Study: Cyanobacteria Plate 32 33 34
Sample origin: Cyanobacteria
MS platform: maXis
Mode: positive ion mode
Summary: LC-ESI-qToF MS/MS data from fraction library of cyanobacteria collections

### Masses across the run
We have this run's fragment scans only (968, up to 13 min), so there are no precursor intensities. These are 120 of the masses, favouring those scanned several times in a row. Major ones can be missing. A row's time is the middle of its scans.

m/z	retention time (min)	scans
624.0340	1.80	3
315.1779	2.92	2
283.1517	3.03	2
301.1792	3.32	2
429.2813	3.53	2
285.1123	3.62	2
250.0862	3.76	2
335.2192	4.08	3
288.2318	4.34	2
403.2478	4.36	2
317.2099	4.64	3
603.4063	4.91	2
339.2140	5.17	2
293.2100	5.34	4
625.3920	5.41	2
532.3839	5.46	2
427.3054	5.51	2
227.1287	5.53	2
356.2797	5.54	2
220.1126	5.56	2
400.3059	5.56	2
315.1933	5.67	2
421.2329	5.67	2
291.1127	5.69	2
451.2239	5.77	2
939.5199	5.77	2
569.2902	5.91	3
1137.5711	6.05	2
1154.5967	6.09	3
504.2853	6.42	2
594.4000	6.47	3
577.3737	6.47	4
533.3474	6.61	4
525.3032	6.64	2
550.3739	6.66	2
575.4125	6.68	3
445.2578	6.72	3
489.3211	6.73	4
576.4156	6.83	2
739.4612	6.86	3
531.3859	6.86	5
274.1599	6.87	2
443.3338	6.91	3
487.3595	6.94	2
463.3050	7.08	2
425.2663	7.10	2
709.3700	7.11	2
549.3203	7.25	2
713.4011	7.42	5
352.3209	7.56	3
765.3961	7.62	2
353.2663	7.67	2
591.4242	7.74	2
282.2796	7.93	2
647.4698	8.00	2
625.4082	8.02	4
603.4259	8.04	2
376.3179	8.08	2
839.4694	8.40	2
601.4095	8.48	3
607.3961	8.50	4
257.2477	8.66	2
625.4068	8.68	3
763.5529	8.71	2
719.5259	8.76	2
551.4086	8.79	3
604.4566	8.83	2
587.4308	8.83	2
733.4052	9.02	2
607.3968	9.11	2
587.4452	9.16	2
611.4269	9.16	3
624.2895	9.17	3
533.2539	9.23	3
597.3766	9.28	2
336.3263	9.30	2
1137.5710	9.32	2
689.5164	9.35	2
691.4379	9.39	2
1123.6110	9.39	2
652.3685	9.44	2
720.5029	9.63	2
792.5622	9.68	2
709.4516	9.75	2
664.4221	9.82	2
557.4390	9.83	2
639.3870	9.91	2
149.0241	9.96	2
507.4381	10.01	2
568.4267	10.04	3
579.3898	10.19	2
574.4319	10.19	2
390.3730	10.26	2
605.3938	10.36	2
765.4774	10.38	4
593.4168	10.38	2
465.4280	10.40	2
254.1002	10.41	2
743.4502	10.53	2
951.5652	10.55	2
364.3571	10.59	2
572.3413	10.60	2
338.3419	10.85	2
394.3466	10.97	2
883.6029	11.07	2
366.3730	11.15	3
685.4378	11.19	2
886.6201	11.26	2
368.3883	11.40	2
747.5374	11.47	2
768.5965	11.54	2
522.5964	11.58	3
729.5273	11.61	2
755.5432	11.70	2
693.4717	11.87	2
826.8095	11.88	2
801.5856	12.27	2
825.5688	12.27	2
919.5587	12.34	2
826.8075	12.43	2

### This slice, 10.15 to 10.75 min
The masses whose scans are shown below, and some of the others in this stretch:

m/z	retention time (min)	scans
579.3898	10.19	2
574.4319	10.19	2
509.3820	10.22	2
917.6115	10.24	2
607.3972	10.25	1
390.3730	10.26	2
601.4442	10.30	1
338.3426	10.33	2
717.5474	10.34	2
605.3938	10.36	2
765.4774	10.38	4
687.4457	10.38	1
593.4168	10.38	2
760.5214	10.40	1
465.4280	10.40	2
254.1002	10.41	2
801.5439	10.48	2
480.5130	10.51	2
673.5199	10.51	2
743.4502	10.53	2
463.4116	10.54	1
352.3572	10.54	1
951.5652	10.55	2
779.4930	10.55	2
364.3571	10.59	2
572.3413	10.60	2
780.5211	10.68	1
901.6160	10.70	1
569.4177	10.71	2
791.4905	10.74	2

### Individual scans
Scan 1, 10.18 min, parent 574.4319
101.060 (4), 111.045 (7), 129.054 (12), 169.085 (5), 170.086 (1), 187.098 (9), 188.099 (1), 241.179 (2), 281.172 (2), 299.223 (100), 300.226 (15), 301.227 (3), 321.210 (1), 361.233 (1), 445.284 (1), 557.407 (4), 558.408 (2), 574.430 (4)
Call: Ion C31H60NO8+, likely [M+NH4]+ of C31H56O8; structure open. Confidence 0.92.
Peaks:
101.060 C5H9O2+
111.045 C6H7O2+
129.054 C6H9O3+
169.085 C9H13O3+
299.223 C17H31O4+
557.407 C31H57O8+ loss of NH3
574.430 C31H60NO8+ precursor

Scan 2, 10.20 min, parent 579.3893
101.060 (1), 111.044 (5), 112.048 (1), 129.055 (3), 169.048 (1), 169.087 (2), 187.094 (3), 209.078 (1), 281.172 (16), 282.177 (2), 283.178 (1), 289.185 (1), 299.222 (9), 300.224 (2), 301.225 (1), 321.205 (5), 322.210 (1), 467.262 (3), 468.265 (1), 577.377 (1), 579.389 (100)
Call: Elutes with scan 1, and together they fit one molecule, C31H56O8, as [M+NH4]+ there and [M+Na]+ here. That would make the ion C31H56NaO8+.
Peaks:
111.044 C6H7O2+
129.055 C6H9O3+
169.048 C6H10NaO4+
169.087 C9H13O3+
187.094 C7H16NaO4+
209.078 C9H14NaO4+
281.172 C14H26NaO4+
299.222 C17H31O4+
467.262 C23H40NaO8+
579.389 C31H56NaO8+ precursor

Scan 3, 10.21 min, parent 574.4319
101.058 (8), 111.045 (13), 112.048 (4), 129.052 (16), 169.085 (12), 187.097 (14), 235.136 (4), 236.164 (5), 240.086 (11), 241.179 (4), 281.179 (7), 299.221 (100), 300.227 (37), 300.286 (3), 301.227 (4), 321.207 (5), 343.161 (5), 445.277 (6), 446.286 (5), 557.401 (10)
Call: Ion C31H60NO8+, likely [M+NH4]+ of C31H56O8; structure open. Confidence 0.89.
Peaks:
111.045 C6H7O2+
169.085 C9H13O3+
187.097 C9H15O4+
236.164 C14H22NO2+
240.086 C11H14NO5+
241.179 C14H25O3+
299.221 C17H31O4+
445.277 C23H41O8+
557.401 C31H57O8+ loss of NH3

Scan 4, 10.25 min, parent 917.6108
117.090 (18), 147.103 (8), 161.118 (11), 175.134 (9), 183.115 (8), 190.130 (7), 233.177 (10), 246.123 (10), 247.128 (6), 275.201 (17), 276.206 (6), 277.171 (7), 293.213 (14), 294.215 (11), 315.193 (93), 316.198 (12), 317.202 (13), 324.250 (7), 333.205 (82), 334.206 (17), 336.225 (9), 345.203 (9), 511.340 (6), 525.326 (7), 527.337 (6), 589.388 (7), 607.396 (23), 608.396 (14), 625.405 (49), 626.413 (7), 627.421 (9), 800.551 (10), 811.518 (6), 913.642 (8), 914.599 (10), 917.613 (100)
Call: Small ions: 161.118 C8H17O3+.

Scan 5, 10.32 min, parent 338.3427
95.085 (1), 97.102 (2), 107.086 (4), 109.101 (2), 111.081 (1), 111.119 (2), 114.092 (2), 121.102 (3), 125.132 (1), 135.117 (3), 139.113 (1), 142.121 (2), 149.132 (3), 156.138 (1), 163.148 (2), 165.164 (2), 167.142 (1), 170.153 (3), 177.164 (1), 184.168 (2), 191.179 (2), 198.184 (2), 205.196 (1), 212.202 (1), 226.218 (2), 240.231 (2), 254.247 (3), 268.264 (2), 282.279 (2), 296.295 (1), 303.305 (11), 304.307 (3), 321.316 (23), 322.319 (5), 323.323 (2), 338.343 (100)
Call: A weak lead: FA 22:1 amide, C22H43NO, [M+H]+. Confidence 0.51.
Peaks:
95.085 C7H11+
97.102 C7H13+
107.086 C8H11+
109.101 C8H13+
111.081 C7H11O+
114.092 C6H12NO+
121.102 C9H13+
125.132 C9H17+
135.117 C10H15+
149.132 C11H17+
156.138 C9H18NO+
163.148 C12H19+
165.164 C12H21+
167.142 C11H19O+
170.153 C10H20NO+
177.164 C13H21+
198.184 C12H24NO+
226.218 C14H28NO+
240.231 C15H30NO+ loss of C7H14
254.247 C16H32NO+ loss of C6H12
268.264 C17H34NO+ loss of C5H10
282.279 C18H36NO+ loss of C4H8
296.295 C19H38NO+ loss of C3H6
303.305 C22H39+ loss of H2O + NH3
321.316 C22H41O+ loss of NH3
338.343 C22H44NO+ precursor

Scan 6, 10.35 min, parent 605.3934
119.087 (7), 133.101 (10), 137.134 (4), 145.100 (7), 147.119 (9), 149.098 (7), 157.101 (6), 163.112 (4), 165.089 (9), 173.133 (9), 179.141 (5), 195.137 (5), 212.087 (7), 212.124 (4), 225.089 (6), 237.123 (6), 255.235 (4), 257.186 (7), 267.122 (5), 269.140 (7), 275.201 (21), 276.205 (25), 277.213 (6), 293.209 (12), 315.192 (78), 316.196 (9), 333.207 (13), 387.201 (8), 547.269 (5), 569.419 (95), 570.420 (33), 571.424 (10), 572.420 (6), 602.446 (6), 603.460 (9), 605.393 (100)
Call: Precursor loses HCl to 569.419. Small ions: 173.133 C13H17+, 157.101 C12H13+, 133.101 C10H13+.

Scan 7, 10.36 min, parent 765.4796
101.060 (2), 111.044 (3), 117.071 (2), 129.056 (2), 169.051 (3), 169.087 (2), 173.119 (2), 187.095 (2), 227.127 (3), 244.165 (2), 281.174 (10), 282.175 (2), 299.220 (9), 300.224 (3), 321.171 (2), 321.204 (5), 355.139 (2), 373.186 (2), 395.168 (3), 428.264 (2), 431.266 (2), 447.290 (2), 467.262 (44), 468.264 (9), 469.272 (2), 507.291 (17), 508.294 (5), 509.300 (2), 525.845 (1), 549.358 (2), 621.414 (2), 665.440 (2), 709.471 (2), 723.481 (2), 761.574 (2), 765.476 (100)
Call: Ion C40H70NaO12+, likely [M+Na]+ of C40H70O12; structure open. Confidence 0.88.
Peaks:
111.044 C6H7O2+
169.051 C8H9O4+
169.087 C9H13O3+
187.095 C7H16NaO4+
321.171 C18H25O5+
355.139 C17H23O8+
373.186 C18H29O8+
431.266 C22H39O8+
447.290 C21H44NaO8+
507.291 C26H44NaO8+
549.358 C26H54NaO10+
765.476 C40H70NaO12+ precursor

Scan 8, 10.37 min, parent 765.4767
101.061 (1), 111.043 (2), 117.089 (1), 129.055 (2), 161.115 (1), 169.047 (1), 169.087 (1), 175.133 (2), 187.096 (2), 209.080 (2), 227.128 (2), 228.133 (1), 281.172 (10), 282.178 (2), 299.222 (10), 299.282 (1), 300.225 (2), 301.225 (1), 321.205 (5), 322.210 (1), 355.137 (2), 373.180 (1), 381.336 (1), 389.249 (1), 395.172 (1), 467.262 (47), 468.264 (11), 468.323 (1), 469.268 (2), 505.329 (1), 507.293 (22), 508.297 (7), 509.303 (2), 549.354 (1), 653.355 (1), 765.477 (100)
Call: Ion C40H70NaO12+, likely [M+Na]+ of C40H70O12; structure open. Confidence 0.89.
Peaks:
209.080 C11H13O4+
227.128 C12H19O4+
281.172 C14H26NaO4+
299.222 C17H31O4+
765.477 C40H70NaO12+ precursor

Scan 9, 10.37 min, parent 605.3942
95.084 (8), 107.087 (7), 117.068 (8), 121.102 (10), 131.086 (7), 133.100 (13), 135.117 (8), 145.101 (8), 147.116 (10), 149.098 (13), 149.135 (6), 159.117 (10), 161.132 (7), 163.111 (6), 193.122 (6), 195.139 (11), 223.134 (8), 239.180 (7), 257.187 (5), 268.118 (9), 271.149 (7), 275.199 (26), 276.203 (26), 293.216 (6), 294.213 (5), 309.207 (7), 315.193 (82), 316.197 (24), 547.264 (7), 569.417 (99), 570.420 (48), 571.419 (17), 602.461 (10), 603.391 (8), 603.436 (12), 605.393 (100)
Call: Precursor loses HCl to 569.417. Small ions: 161.132 C12H17+, 159.117 C12H15+, 145.101 C11H13+, 135.117 C10H15+, 131.086 C10H11+, 121.102 C9H13+.

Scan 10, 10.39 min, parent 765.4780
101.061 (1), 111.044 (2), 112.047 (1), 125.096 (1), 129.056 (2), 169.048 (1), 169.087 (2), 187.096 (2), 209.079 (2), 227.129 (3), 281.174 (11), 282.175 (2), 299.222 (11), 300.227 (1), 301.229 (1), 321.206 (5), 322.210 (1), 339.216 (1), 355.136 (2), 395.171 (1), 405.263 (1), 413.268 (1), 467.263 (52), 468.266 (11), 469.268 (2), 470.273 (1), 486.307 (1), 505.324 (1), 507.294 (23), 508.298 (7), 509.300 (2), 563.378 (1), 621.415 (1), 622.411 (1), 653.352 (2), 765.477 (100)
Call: Ion C40H70NaO12+, likely [M+Na]+ of C40H70O12; structure open. Confidence 0.90.
Peaks:
111.044 C6H7O2+
169.087 C9H13O3+
209.079 C9H14NaO4+
227.129 C12H19O4+
299.222 C17H31O4+
321.206 C19H29O4+
765.477 C40H70NaO12+ precursor

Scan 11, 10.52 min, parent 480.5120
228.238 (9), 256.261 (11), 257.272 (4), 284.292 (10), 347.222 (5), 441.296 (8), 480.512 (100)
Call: Ion formula C32H66NO+; adduct and structure open. A better scan would help confirm this.

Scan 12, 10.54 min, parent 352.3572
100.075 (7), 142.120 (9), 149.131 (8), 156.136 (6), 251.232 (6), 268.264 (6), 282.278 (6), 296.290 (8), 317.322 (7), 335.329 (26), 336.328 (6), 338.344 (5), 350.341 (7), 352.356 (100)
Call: Best ion formula, uncertain: C23H46NO+.

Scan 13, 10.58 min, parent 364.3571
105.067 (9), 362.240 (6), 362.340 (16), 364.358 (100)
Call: Best ion formula, uncertain: C24H46NO+. A better scan would help confirm this.

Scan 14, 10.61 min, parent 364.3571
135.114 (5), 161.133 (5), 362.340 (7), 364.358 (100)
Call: Best ion formula, uncertain: C24H46NO+.

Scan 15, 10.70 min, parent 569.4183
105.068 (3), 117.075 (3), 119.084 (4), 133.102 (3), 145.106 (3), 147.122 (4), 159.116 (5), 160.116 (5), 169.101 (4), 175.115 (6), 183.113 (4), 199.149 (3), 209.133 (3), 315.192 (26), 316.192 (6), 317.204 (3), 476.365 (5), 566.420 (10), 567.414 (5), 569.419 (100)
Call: Best ion formula, uncertain: C34H58NaO5+. Another ion of the same compound would help confirm this.

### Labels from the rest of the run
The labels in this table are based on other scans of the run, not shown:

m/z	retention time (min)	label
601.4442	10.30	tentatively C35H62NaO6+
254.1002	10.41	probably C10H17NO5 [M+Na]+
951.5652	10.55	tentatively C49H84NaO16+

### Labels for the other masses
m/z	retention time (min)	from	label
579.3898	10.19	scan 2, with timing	probably [M+Na]+ of the molecule that gives 574.4319 (C31H56O8)
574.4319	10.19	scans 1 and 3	probably C31H56O8 [M+NH4]+
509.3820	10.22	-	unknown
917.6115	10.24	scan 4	unknown
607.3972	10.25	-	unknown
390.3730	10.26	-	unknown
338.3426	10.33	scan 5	tentatively FA 22:1 amide, C22H43NO [M+H]+, usually a lab contaminant
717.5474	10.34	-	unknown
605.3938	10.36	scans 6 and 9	unknown
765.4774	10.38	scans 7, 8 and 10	probably C40H70O12 [M+Na]+
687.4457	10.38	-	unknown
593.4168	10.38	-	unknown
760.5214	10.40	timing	probably [M+NH4]+ of the molecule that gives 765.4774 (C40H70O12)
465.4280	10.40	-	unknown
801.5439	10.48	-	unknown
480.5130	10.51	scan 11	probably C32H66NO+
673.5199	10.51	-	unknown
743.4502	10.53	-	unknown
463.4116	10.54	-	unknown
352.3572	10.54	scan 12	tentatively C23H46NO+
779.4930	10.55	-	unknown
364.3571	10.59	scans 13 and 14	tentatively C24H46NO+
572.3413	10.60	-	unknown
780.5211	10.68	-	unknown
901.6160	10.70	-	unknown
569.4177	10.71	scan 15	tentatively C34H58NaO5+
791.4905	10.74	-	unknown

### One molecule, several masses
- At 10.19 min, 2 masses probably come from one molecule, C31H56O8: 574.4319 [M+NH4]+ and 579.3898 [M+Na]+.
- At 10.38 min, 2 masses probably come from one molecule, C40H70O12: 765.4774 [M+Na]+ and 760.5214 [M+NH4]+.